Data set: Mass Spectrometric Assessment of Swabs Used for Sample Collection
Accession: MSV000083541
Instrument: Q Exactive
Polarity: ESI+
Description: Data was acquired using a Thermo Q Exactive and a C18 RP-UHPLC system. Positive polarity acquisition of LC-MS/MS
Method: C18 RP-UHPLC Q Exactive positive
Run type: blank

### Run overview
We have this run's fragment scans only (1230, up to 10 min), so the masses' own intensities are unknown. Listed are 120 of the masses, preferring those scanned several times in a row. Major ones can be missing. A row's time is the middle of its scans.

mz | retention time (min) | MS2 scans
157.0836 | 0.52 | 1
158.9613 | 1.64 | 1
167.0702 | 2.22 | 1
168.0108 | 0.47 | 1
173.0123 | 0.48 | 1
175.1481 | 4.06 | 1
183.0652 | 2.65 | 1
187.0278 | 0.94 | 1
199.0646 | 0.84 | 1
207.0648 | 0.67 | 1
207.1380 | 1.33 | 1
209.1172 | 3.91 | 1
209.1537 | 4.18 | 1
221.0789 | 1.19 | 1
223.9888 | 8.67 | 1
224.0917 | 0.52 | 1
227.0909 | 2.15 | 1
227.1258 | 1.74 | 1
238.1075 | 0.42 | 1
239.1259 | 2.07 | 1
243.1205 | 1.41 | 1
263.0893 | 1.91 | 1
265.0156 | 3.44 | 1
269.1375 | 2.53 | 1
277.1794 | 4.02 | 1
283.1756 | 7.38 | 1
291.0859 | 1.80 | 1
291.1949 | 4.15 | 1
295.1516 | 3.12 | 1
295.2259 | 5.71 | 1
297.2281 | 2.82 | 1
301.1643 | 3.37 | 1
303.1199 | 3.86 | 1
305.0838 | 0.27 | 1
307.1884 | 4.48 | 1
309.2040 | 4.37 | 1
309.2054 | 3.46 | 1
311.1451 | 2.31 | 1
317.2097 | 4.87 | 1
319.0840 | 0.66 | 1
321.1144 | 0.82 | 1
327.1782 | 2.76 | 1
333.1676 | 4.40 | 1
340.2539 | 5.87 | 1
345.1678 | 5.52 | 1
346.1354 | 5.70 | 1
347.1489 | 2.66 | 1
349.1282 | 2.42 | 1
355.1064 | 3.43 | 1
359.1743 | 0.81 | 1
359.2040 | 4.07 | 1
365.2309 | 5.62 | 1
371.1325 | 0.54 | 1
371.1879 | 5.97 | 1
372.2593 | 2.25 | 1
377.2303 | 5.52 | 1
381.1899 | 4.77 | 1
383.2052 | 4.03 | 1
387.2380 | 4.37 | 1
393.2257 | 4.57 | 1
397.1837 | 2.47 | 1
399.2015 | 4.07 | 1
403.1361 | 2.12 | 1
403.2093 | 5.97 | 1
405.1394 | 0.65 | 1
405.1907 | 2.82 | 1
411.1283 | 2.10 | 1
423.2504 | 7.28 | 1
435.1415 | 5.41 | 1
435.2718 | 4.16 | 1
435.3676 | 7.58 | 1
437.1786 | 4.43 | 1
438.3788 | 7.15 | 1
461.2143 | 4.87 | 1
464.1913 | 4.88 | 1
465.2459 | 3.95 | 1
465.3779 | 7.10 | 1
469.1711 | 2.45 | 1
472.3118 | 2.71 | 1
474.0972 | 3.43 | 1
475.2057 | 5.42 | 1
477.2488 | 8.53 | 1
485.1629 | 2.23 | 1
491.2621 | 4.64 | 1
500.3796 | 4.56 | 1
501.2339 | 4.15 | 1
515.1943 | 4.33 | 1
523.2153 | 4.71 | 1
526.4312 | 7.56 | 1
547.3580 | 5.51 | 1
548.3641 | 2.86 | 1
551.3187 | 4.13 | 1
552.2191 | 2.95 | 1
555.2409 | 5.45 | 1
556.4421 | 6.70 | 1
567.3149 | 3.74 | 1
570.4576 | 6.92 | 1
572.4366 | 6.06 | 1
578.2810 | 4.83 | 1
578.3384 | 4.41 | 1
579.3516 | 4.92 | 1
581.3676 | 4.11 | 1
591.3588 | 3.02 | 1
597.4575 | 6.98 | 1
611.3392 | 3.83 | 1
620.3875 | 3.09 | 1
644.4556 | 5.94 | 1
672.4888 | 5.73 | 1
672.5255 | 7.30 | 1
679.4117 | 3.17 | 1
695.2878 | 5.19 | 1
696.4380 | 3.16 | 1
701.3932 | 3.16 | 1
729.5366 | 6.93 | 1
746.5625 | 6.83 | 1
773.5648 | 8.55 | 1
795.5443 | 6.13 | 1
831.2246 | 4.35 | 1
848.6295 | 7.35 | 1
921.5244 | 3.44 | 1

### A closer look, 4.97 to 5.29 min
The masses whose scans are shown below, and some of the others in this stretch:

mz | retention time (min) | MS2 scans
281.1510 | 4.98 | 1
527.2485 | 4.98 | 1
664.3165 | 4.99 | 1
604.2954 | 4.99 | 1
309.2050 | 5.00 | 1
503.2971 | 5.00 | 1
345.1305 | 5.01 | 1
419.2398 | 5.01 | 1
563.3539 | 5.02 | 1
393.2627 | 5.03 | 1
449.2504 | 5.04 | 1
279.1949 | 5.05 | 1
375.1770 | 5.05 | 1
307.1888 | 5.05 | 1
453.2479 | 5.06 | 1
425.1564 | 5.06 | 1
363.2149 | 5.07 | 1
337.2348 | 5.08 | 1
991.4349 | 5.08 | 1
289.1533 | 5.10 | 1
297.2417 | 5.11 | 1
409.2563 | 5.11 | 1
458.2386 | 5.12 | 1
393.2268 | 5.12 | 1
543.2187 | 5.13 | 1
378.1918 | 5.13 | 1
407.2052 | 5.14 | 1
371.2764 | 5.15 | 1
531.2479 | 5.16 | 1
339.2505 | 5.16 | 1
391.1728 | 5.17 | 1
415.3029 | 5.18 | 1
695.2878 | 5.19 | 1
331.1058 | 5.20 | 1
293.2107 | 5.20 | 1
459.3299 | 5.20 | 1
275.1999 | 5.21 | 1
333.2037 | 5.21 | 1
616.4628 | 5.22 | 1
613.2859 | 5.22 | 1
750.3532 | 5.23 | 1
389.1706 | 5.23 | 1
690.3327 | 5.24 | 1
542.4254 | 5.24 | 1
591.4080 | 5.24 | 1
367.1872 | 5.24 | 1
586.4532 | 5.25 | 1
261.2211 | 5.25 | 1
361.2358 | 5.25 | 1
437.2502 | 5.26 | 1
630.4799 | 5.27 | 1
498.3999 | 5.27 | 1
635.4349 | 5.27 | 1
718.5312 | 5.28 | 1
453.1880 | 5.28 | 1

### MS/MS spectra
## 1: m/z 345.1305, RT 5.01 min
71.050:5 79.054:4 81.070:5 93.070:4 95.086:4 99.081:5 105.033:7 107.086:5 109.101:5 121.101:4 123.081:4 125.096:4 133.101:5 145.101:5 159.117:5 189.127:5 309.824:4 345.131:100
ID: Best ion formula, uncertain: C17H22NaO6+.
Peaks: m/z 71.050 C4H7O+ | m/z 79.054 C6H7+ | m/z 81.070 C6H9+ | m/z 93.070 C7H9+ | m/z 95.086 C7H11+ | m/z 99.081 C6H11O+ | m/z 105.033 C7H5O+ | m/z 107.086 C8H11+ | m/z 109.101 C8H13+ | m/z 121.101 C9H13+ | m/z 123.081 C8H11O+ | m/z 125.096 C8H13O+ | m/z 133.101 C10H13+ | m/z 145.101 C11H13+ | m/z 159.117 C12H15+ | m/z 189.127 C13H17O+ | m/z 345.131 precursor

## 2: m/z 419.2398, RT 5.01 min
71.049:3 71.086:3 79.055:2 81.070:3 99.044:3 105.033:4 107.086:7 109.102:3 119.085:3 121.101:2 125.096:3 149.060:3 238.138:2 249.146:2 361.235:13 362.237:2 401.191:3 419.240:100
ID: Best ion formula, uncertain: C22H36NaO6+.
Peaks: m/z 71.049 C4H7O+ | m/z 71.086 C5H11+ | m/z 79.055 C6H7+ | m/z 81.070 C6H9+ | m/z 99.044 C5H7O2+ | m/z 105.033 C7H5O+ | m/z 107.086 C8H11+ | m/z 109.102 C8H13+ | m/z 119.085 C9H11+ | m/z 121.101 C9H13+ | m/z 125.096 C8H13O+ | m/z 149.060 C9H9O2+ | m/z 249.146 C13H22NaO3+ | m/z 361.235 C20H34NaO4+ (loss of C2H2O2) | m/z 419.240 precursor

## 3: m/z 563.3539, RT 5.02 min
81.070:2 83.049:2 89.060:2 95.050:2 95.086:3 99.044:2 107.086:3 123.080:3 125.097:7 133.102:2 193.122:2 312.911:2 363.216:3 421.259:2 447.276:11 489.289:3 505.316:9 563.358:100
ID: By mass alone: 133.102 C10H13+, 125.097 C8H13O+, 107.086 C8H11+, 99.044 C5H7O2+, 95.086 C7H11+, 95.050 C6H7O+, 89.060 C4H9O2+, 83.049 C5H7O+, 81.070 C6H9+. Commonly read as 89.060 (polyethylene glycol unit), though other structures fit.

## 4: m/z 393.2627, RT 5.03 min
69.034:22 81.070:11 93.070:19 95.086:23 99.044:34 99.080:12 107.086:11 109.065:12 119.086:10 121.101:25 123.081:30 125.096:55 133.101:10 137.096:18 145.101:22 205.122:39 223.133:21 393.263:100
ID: Ion formula C23H37O5+; adduct and structure open. A better scan would help confirm this.
Peaks: m/z 69.034 C4H5O+ | m/z 81.070 C6H9+ | m/z 93.070 C7H9+ | m/z 95.086 C7H11+ | m/z 99.044 C5H7O2+ | m/z 99.080 C6H11O+ | m/z 107.086 C8H11+ | m/z 109.065 C7H9O+ | m/z 119.086 C9H11+ | m/z 121.101 C9H13+ | m/z 123.081 C8H11O+ | m/z 125.096 C8H13O+ | m/z 133.101 C10H13+ | m/z 137.096 C9H13O+ | m/z 145.101 C11H13+ | m/z 205.122 C13H17O2+ | m/z 223.133 C13H19O3+ | m/z 393.263 precursor

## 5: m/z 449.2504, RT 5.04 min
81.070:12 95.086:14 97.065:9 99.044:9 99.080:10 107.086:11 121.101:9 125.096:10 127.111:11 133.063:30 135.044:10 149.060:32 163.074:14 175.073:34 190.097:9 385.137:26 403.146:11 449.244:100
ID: Tentative formulas, best first: C23H38NaO7+ 0.20. By mass alone: 125.096 C8H13O+, 121.101 C9H13+, 107.086 C8H11+, 99.080 C6H11O+, 99.044 C5H7O2+, 97.065 C6H9O+, 95.086 C7H11+, 81.070 C6H9+.

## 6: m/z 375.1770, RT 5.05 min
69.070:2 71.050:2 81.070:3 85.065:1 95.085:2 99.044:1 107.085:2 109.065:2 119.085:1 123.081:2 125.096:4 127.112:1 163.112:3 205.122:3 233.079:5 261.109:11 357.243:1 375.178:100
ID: Ion C19H28NaO6+, likely [M+Na]+ of C19H28O6; structure open.
Peaks: m/z 69.070 C5H9+ | m/z 71.050 C4H7O+ | m/z 81.070 C6H9+ | m/z 85.065 C5H9O+ | m/z 95.085 C7H11+ | m/z 99.044 C5H7O2+ | m/z 107.085 C8H11+ | m/z 109.065 C7H9O+ | m/z 119.085 C9H11+ | m/z 123.081 C8H11O+ | m/z 125.096 C8H13O+ | m/z 127.112 C8H15O+ | m/z 163.112 C11H15O+ | m/z 205.122 C13H17O2+ | m/z 233.079 C11H14NaO4+ | m/z 261.109 C13H18NaO4+ | m/z 375.178 precursor

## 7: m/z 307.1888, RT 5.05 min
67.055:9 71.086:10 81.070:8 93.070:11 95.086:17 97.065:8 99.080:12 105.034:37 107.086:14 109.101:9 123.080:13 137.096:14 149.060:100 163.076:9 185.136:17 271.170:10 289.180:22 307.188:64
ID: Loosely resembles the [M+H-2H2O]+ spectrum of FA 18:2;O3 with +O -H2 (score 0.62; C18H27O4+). Tentative formulas, best first: C18H27O4+ 0.88. If C18H27O4+: assigned product ions: 289.180 C18H25O3+, 271.170 C18H23O2+, 163.076 C10H11O2+, 149.060 C9H9O2+, 137.096 C9H13O+, 123.080 C8H11O+, 109.101 C8H13+, 107.086 C8H11+, 105.034 C7H5O+, 99.080 C6H11O+, 97.065 C6H9O+, 95.086 C7H11+, 93.070 C7H9+, 81.070 C6H9+, 71.086 C5H11+, 67.055 C5H7+. Neutral losses: H2O to 289.180.

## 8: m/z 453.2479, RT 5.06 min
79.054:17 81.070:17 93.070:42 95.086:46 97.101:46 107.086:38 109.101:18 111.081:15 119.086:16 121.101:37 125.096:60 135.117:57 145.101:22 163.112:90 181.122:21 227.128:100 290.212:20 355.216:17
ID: The ion at 227.128 would be the monomer if this is a proton-bound dimer. Tentative formulas, best first: C24H37O8+ 0.85. If C24H37O8+: fragments: 227.128 C12H19O4+, 181.122 C11H17O2+, 163.112 C11H15O+, 145.101 C11H13+, 135.117 C10H15+, 125.096 C8H13O+, 121.101 C9H13+, 119.086 C9H11+, 111.081 C7H11O+, 109.101 C8H13+, 107.086 C8H11+, 97.101 C7H13+, 95.086 C7H11+, 93.070 C7H9+, 81.070 C6H9+, 79.054 C6H7+.

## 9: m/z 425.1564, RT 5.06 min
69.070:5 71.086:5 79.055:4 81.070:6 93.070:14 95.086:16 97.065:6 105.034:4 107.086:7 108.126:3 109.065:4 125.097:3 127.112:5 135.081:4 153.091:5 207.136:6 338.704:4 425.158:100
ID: Best ion formula, uncertain: C22H26NaO7+.
Peaks: m/z 69.070 C5H9+ | m/z 71.086 C5H11+ | m/z 79.055 C6H7+ | m/z 81.070 C6H9+ | m/z 93.070 C7H9+ | m/z 95.086 C7H11+ | m/z 97.065 C6H9O+ | m/z 105.034 C7H5O+ | m/z 107.086 C8H11+ | m/z 109.065 C7H9O+ | m/z 125.097 C8H13O+ | m/z 127.112 C8H15O+ | m/z 135.081 C9H11O+ | m/z 153.091 C9H13O2+ | m/z 207.136 C11H20NaO2+ | m/z 425.158 precursor

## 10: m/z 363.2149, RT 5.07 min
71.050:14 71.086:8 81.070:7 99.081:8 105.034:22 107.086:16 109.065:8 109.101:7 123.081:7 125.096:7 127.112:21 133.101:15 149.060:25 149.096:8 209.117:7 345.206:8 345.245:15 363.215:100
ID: Best ion formula, uncertain: C21H31O5+. This spectrum alone may not be enough to confirm it.
Peaks: m/z 71.050 C4H7O+ | m/z 71.086 C5H11+ | m/z 81.070 C6H9+ | m/z 99.081 C6H11O+ | m/z 105.034 C7H5O+ | m/z 107.086 C8H11+ | m/z 109.065 C7H9O+ | m/z 109.101 C8H13+ | m/z 123.081 C8H11O+ | m/z 125.096 C8H13O+ | m/z 127.112 C8H15O+ | m/z 133.101 C10H13+ | m/z 149.060 C9H9O2+ | m/z 149.096 C10H13O+ | m/z 209.117 C12H17O3+ | m/z 345.206 C21H29O4+ (loss of H2O) | m/z 363.215 precursor

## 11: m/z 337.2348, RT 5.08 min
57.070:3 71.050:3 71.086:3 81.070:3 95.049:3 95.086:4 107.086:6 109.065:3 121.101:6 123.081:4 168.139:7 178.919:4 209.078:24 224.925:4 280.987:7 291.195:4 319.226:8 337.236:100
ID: Best ion formula, uncertain: C18H34NaO4+.
Peaks: m/z 57.070 C4H9+ | m/z 71.050 C4H7O+ | m/z 71.086 C5H11+ | m/z 81.070 C6H9+ | m/z 95.049 C6H7O+ | m/z 95.086 C7H11+ | m/z 107.086 C8H11+ | m/z 109.065 C7H9O+ | m/z 121.101 C9H13+ | m/z 123.081 C8H11O+ | m/z 209.078 C9H14NaO4+ | m/z 337.236 precursor

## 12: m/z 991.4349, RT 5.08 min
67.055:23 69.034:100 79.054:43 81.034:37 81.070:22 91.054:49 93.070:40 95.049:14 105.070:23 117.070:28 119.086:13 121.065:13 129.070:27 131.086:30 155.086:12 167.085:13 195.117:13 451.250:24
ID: By mass alone: 155.086 C12H11+, 131.086 C10H11+, 129.070 C10H9+, 121.065 C8H9O+, 119.086 C9H11+, 117.070 C9H9+, 105.070 C8H9+, 95.049 C6H7O+, 93.070 C7H9+, 91.054 C7H7+, 81.070 C6H9+, 81.034 C5H5O+, 79.054 C6H7+, 69.034 C4H5O+, 67.055 C5H7+. Commonly read as 91.054 (benzyl or tropylium), though other structures fit.

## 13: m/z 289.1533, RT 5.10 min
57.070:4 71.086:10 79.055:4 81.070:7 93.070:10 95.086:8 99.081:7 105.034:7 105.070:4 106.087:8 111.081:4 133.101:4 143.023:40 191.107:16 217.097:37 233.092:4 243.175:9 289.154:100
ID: Tentative formulas, best first: C16H21N2O3+ 0.16. By mass alone: 133.101 C10H13+, 111.081 C7H11O+, 106.087 C4H12NO2+, 105.070 C8H9+, 99.081 C6H11O+, 95.086 C7H11+, 93.070 C7H9+, 81.070 C6H9+, 79.055 C6H7+, 71.086 C5H11+, 57.070 C4H9+.

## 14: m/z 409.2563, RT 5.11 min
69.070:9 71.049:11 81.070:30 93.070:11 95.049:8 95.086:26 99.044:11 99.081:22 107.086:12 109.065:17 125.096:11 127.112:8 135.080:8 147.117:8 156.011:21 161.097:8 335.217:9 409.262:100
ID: Tentative formulas, best first: C23H37O6+ 0.32. By mass alone: 147.117 C11H15+, 127.112 C8H15O+, 125.096 C8H13O+, 107.086 C8H11+, 99.081 C6H11O+, 99.044 C5H7O2+, 95.086 C7H11+, 95.049 C6H7O+, 93.070 C7H9+, 81.070 C6H9+, 71.049 C4H7O+, 69.070 C5H9+.

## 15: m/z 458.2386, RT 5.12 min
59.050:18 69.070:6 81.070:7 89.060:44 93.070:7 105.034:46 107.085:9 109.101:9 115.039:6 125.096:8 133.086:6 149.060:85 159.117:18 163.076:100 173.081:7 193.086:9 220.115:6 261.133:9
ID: Ion C22H36NO9+, likely [M+NH4]+ of C22H32O9; structure open.
Peaks: m/z 59.050 C3H7O+ | m/z 69.070 C5H9+ | m/z 81.070 C6H9+ | m/z 89.060 C4H9O2+ | m/z 93.070 C7H9+ | m/z 105.034 C7H5O+ | m/z 107.085 C8H11+ | m/z 109.101 C8H13+ | m/z 115.039 C5H7O3+ | m/z 125.096 C8H13O+ | m/z 133.086 C6H13O3+ | m/z 149.060 C9H9O2+ | m/z 159.117 C12H15+ | m/z 163.076 C10H11O2+ | m/z 173.081 C8H13O4+ | m/z 193.086 C11H13O3+ | m/z 261.133 C12H21O6+

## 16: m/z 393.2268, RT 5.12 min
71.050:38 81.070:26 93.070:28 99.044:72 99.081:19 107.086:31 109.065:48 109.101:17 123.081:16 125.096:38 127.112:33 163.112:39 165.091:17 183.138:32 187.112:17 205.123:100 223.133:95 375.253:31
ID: Tentative formulas, best first: C22H33O6+ 0.77. If C22H33O6+: assigned product ions: 223.133 C13H19O3+, 205.123 C13H17O2+, 187.112 C13H15O+, 183.138 C11H19O2+, 165.091 C10H13O2+, 163.112 C11H15O+, 127.112 C8H15O+, 125.096 C8H13O+, 123.081 C8H11O+, 109.101 C8H13+, 109.065 C7H9O+, 107.086 C8H11+, 99.081 C6H11O+, 99.044 C5H7O2+, 93.070 C7H9+, 81.070 C6H9+, 71.050 C4H7O+.

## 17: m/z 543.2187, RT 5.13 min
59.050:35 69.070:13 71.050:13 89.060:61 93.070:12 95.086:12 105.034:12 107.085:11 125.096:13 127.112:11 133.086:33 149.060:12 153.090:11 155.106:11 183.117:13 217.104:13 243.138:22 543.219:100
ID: Tentative formulas, best first: C27H36NaO10+ 0.12. By mass alone: 133.086 C6H13O3+, 127.112 C8H15O+, 125.096 C8H13O+, 107.085 C8H11+, 95.086 C7H11+, 93.070 C7H9+, 89.060 C4H9O2+, 71.050 C4H7O+, 69.070 C5H9+, 59.050 C3H7O+. Commonly read as 133.086 (polyethylene glycol unit), 89.060 (polyethylene glycol unit), though other structures fit.

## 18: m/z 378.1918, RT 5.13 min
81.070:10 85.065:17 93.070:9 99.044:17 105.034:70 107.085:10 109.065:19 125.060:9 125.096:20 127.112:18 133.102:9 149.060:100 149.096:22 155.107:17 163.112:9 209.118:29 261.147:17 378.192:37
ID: Ion C20H28NO6+, likely [M+NH4]+ of C20H24O6; structure open.
Peaks: m/z 81.070 C6H9+ | m/z 85.065 C5H9O+ | m/z 93.070 C7H9+ | m/z 99.044 C5H7O2+ | m/z 105.034 C7H5O+ | m/z 107.085 C8H11+ | m/z 109.065 C7H9O+ | m/z 125.060 C7H9O2+ | m/z 125.096 C8H13O+ | m/z 127.112 C8H15O+ | m/z 133.102 C10H13+ | m/z 149.060 C9H9O2+ | m/z 149.096 C10H13O+ | m/z 155.107 C9H15O2+ | m/z 163.112 C11H15O+ | m/z 209.118 C12H17O3+ | m/z 378.192 precursor

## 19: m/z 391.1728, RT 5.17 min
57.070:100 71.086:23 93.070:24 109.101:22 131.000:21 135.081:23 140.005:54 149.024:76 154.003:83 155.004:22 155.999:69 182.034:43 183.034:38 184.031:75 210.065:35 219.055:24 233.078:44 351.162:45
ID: Best ion formula, uncertain: C19H28NaO7+.
Peaks: m/z 57.070 C4H9+ | m/z 71.086 C5H11+ | m/z 93.070 C7H9+ | m/z 109.101 C8H13+ | m/z 135.081 C9H11O+ | m/z 149.024 C8H5O3+ | m/z 233.078 C11H14NaO4+

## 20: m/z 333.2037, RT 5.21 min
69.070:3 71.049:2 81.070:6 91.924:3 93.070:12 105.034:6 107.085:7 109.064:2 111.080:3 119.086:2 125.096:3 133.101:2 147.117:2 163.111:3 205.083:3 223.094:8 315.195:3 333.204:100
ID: Best ion formula, uncertain: C18H30NaO4+.
Peaks: m/z 69.070 C5H9+ | m/z 71.049 C4H7O+ | m/z 81.070 C6H9+ | m/z 93.070 C7H9+ | m/z 105.034 C7H5O+ | m/z 107.085 C8H11+ | m/z 109.064 C7H9O+ | m/z 111.080 C7H11O+ | m/z 119.086 C9H11+ | m/z 125.096 C8H13O+ | m/z 133.101 C10H13+ | m/z 147.117 C11H15+ | m/z 163.111 C11H15O+ | m/z 205.083 C10H14NaO3+ | m/z 223.094 C10H16NaO4+ | m/z 333.204 precursor

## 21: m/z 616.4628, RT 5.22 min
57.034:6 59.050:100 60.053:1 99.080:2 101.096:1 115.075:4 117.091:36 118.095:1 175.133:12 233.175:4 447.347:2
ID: Likely PPG (10), CC(O)COC(C)COC(C)COC(C)COC(C)COC(C)COC(C)COC(C)COC(C)COC(C)CO (C30H62O11, [M+NH4]+).
Peaks: m/z 57.034 C3H5O+ | m/z 59.050 C3H7O+ | m/z 115.075 C6H11O2+ | m/z 117.091 C6H13O2+ | m/z 175.133 C9H19O3+
Possible structures for C30H62O11 [M+NH4]+ (probability): PPG (10), CC(O)COC(C)COC(C)COC(C)COC(C)COC(C)COC(C)COC(C)COC(C)COC(C)CO: 0.81 | CC(O)COC(C)COC(C)COC(C)COC(C)COCC(C)OCC(C)OCC(C)OCC(C)OCC(C)O: 0.06 | not listed: 0.13

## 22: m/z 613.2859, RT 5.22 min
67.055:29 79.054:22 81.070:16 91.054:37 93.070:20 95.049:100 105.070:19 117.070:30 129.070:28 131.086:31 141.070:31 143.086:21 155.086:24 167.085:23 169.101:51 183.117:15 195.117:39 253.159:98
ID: Tentative formulas, best first: C30H45O13+ 0.60. If right, neutral C30H44O13, [M+H]+. If C30H45O13+: peaks explained: 253.159 C18H21O+, 195.117 C15H15+, 183.117 C14H15+, 169.101 C13H13+, 167.085 C13H11+, 155.086 C12H11+, 143.086 C11H11+, 141.070 C11H9+, 131.086 C10H11+, 129.070 C10H9+, 117.070 C9H9+, 105.070 C8H9+, 95.049 C6H7O+, 93.070 C7H9+, 91.054 C7H7+, 81.070 C6H9+, 79.054 C6H7+, 67.055 C5H7+.

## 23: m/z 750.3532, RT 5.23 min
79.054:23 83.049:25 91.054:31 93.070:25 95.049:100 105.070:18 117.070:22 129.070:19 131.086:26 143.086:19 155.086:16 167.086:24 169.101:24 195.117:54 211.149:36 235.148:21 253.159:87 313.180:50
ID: Ion C34H56NO17+, likely [M+NH4]+ of C34H52O17; structure open.
Peaks: m/z 79.054 C6H7+ | m/z 83.049 C5H7O+ | m/z 91.054 C7H7+ | m/z 93.070 C7H9+ | m/z 95.049 C6H7O+ | m/z 105.070 C8H9+ | m/z 117.070 C9H9+ | m/z 129.070 C10H9+ | m/z 131.086 C10H11+ | m/z 143.086 C11H11+ | m/z 155.086 C12H11+ | m/z 167.086 C13H11+ | m/z 169.101 C13H13+ | m/z 195.117 C15H15+ | m/z 211.149 C16H19+ | m/z 235.148 C18H19+ | m/z 253.159 C18H21O+ | m/z 313.180 C20H25O3+

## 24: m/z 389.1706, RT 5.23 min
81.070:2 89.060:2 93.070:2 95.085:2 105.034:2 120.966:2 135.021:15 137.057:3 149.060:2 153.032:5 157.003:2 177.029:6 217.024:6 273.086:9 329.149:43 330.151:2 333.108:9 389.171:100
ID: Ion C16H31NaO7P+, likely [M+Na]+ of C16H31O7P; structure open.
Peaks: m/z 89.060 C4H9O2+ | m/z 93.070 C7H9+ | m/z 95.085 C7H11+ | m/z 105.034 C7H5O+ | m/z 137.057 C6H10NaO2+ | m/z 149.060 C9H9O2+ | m/z 177.029 C4H11NaO4P+ | m/z 217.024 C6H11NaO5P+ | m/z 273.086 C10H19NaO5P+ | m/z 329.149 C14H27NaO5P+ (loss of C2H4O2) | m/z 333.108 C12H23NaO7P+ (loss of C4H8) | m/z 389.171 precursor

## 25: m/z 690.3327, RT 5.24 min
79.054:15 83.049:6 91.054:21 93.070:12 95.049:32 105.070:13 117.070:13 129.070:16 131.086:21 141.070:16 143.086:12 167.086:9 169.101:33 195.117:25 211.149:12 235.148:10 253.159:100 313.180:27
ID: Ion C32H52NO15+, likely [M+NH4]+ of C32H48O15; structure open.
Peaks: m/z 79.054 C6H7+ | m/z 83.049 C5H7O+ | m/z 91.054 C7H7+ | m/z 93.070 C7H9+ | m/z 95.049 C6H7O+ | m/z 105.070 C8H9+ | m/z 117.070 C9H9+ | m/z 129.070 C10H9+ | m/z 131.086 C10H11+ | m/z 141.070 C11H9+ | m/z 143.086 C11H11+ | m/z 167.086 C13H11+ | m/z 169.101 C13H13+ | m/z 195.117 C15H15+ | m/z 211.149 C16H19+ | m/z 235.148 C18H19+ | m/z 253.159 C18H21O+ | m/z 313.180 C20H25O3+

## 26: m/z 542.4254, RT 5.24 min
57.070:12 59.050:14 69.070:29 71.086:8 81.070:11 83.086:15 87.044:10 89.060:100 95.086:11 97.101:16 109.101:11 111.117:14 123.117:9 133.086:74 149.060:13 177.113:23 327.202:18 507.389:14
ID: Ion C27H60NO9+, likely [M+NH4]+ of C27H56O9; structure open.
Peaks: m/z 57.070 C4H9+ | m/z 59.050 C3H7O+ | m/z 69.070 C5H9+ | m/z 71.086 C5H11+ | m/z 81.070 C6H9+ | m/z 83.086 C6H11+ | m/z 87.044 C4H7O2+ | m/z 89.060 C4H9O2+ | m/z 95.086 C7H11+ | m/z 97.101 C7H13+ | m/z 109.101 C8H13+ | m/z 111.117 C8H15+ | m/z 123.117 C9H15+ | m/z 133.086 C6H13O3+ | m/z 149.060 C9H9O2+ | m/z 177.113 C8H17O4+ | m/z 327.202 C14H31O8+ | m/z 507.389 C27H55O8+ (loss of H2O + NH3)
Possible structures for C27H56O9 [M+NH4]+ (probability): CCCCCCCCCCCC(O)COCCOCCOCCOCCOCCOCCOCCO (in silico): 0.09 | CCCCCCCCCCCCOCOCCOCCOCCOCCOCCOCCOCCO: 0.05 | not listed: 0.86

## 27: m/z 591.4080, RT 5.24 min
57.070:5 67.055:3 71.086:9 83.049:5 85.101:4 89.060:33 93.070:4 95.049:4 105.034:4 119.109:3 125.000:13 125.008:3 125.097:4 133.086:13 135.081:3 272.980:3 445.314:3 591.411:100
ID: [M+Na]+ of C29H60O10; a weak lead is CCCCCCCCCCCOCCOCCOCCOCCOCCOCCOCCOCCOCCO or something close to it. Another ion of the same compound would help confirm this.
Peaks: m/z 57.070 C4H9+ | m/z 67.055 C5H7+ | m/z 71.086 C5H11+ | m/z 83.049 C5H7O+ | m/z 85.101 C6H13+ | m/z 89.060 C4H9O2+ | m/z 93.070 C7H9+ | m/z 95.049 C6H7O+ | m/z 105.034 C7H5O+ | m/z 125.097 C8H13O+ | m/z 133.086 C6H13O3+ | m/z 135.081 C9H11O+ | m/z 445.314 C22H46NaO7+ | m/z 591.411 precursor

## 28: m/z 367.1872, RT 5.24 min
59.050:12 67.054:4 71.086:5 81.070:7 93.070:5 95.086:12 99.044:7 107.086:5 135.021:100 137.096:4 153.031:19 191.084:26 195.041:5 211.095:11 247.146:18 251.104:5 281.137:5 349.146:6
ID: Comes out with scan 24, and together they fit one molecule, C16H31O7P, as [M+Na]+ there and [M+H]+ here. That would make the ion C16H32O7P+.
Peaks: m/z 59.050 C3H7O+ | m/z 71.086 C5H11+ | m/z 81.070 C6H9+ | m/z 93.070 C7H9+ | m/z 95.086 C7H11+ | m/z 99.044 C5H7O2+ | m/z 107.086 C8H11+ | m/z 135.021 C4H8O3P+ | m/z 137.096 C9H13O+ | m/z 153.031 C4H10O4P+ | m/z 191.084 C8H16O3P+ | m/z 195.041 C6H12O5P+ | m/z 247.146 C12H24O3P+ | m/z 251.104 C10H20O5P+

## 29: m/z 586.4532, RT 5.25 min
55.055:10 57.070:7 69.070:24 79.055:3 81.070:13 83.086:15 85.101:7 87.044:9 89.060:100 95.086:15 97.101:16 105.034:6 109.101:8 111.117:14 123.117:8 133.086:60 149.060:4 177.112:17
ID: Elutes with scan 27, and together they fit one molecule, C29H60O10, as [M+Na]+ there and [M+NH4]+ here. The ion is then C29H64NO10+.
Peaks: m/z 55.055 C4H7+ | m/z 57.070 C4H9+ | m/z 69.070 C5H9+ | m/z 81.070 C6H9+ | m/z 83.086 C6H11+ | m/z 85.101 C6H13+ | m/z 87.044 C4H7O2+ | m/z 89.060 C4H9O2+ | m/z 95.086 C7H11+ | m/z 97.101 C7H13+ | m/z 105.034 C7H5O+ | m/z 109.101 C8H13+ | m/z 111.117 C8H15+ | m/z 123.117 C9H15+ | m/z 133.086 C6H13O3+ | m/z 177.112 C8H17O4+
Possible structures for C29H60O10 [M+NH4]+ (probability): CCCCCCCCCCCC(O)COCCOCCOCCOCCOCCOCCOCCOCCO (in silico): 0.11 | CCCCCCCCCCCOCCOCCOCCOCCOCCOCCOCCOCCOCCO: 0.05 | not listed: 0.84

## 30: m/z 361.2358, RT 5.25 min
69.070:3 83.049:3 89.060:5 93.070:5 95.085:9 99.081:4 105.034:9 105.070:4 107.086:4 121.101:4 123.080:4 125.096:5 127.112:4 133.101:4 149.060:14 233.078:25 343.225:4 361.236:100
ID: Best ion formula, uncertain: C22H33O4+. Another ion of the same compound would help confirm this.
Peaks: m/z 69.070 C5H9+ | m/z 83.049 C5H7O+ | m/z 93.070 C7H9+ | m/z 95.085 C7H11+ | m/z 99.081 C6H11O+ | m/z 105.034 C7H5O+ | m/z 105.070 C8H9+ | m/z 107.086 C8H11+ | m/z 121.101 C9H13+ | m/z 123.080 C8H11O+ | m/z 125.096 C8H13O+ | m/z 127.112 C8H15O+ | m/z 133.101 C10H13+ | m/z 149.060 C9H9O2+ | m/z 361.236 precursor

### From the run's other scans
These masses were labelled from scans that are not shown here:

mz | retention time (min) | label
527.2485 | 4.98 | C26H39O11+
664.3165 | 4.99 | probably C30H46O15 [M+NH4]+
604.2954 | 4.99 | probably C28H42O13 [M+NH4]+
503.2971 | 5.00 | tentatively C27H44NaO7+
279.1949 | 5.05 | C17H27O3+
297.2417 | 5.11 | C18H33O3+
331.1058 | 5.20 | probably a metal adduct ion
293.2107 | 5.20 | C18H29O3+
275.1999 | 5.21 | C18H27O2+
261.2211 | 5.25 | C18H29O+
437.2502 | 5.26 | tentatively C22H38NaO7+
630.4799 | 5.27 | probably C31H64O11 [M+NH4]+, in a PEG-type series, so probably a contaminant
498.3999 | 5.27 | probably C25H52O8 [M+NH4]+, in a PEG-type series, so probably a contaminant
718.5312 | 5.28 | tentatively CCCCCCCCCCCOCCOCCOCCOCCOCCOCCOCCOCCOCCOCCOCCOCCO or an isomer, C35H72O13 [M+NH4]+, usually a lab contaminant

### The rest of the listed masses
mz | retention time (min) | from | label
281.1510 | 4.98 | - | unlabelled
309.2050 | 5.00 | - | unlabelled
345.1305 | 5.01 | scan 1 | tentatively C17H22NaO6+
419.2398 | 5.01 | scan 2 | tentatively C22H36NaO6+, in a PEG-type series, so probably a contaminant
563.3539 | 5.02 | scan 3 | unlabelled
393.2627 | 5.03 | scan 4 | probably C23H37O5+
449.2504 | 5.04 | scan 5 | unlabelled
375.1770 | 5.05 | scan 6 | probably C19H28O6 [M+Na]+
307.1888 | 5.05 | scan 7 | unlabelled
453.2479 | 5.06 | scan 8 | unlabelled
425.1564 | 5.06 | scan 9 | tentatively C22H26NaO7+
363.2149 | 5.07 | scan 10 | tentatively C21H31O5+
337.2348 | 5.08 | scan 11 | tentatively C18H34NaO4+
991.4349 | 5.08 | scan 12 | unlabelled
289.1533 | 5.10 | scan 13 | unlabelled
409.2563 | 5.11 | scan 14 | unlabelled
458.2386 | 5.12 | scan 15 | probably C22H32O9 [M+NH4]+
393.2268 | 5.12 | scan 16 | unlabelled
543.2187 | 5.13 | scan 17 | unlabelled
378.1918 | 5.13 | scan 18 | probably C20H24O6 [M+NH4]+
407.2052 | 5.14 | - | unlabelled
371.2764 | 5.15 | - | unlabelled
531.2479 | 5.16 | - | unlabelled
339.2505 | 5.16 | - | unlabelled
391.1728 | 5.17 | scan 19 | tentatively C19H28NaO7+
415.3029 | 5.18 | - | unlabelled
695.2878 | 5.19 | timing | probably [M+Na]+ of the molecule that gives 690.3327 (C32H48O15)
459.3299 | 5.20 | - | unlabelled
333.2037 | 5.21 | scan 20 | tentatively C18H30NaO4+
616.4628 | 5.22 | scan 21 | likely PPG (10), C30H62O11 [M+NH4]+, usually a lab contaminant
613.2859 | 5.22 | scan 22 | unlabelled
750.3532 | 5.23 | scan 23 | probably C34H52O17 [M+NH4]+
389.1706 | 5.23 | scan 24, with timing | probably [M+Na]+ of the molecule that gives 367.1872 (C16H31O7P)
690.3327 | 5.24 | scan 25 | probably C32H48O15 [M+NH4]+
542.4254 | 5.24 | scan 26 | probably C27H56O9 [M+NH4]+, in a PEG-type series, so probably a contaminant
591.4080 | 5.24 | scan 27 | tentatively CCCCCCCCCCCOCCOCCOCCOCCOCCOCCOCCOCCOCCO or an isomer, C29H60O10 [M+Na]+, usually a lab contaminant
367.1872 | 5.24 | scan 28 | probably C16H31O7P [M+H]+
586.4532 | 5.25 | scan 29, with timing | probably [M+NH4]+ of the molecule that gives 591.4080 (tentatively CCCCCCCCCCCOCCOCCOCCOCCOCCOCCOCCOCCOCCO or an isomer), usually a lab contaminant
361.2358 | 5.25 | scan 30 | tentatively C22H33O4+
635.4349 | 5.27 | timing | probably [M+Na]+ of the molecule that gives 630.4799 (C31H64O11), in a PEG-type series, so probably a contaminant
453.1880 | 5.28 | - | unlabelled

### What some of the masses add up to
- At 5.24 min, 2 masses probably come from one molecule, C32H48O15: 690.3327 [M+NH4]+ and 695.2878 [M+Na]+.
- At 5.24 min, 2 masses probably come from one molecule, tentatively CCCCCCCCCCCOCCOCCOCCOCCOCCOCCOCCOCCOCCO or an isomer (C29H60O10), usually a lab contaminant: 591.4080 [M+Na]+ and 586.4532 [M+NH4]+.
- At 5.24 min, 2 masses probably come from one molecule, C16H31O7P: 367.1872 [M+H]+ and 389.1706 [M+Na]+.
- At 5.27 min, 2 masses probably come from one molecule, C31H64O11, in a PEG-type series, so probably a contaminant: 630.4799 [M+NH4]+ and 635.4349 [M+Na]+.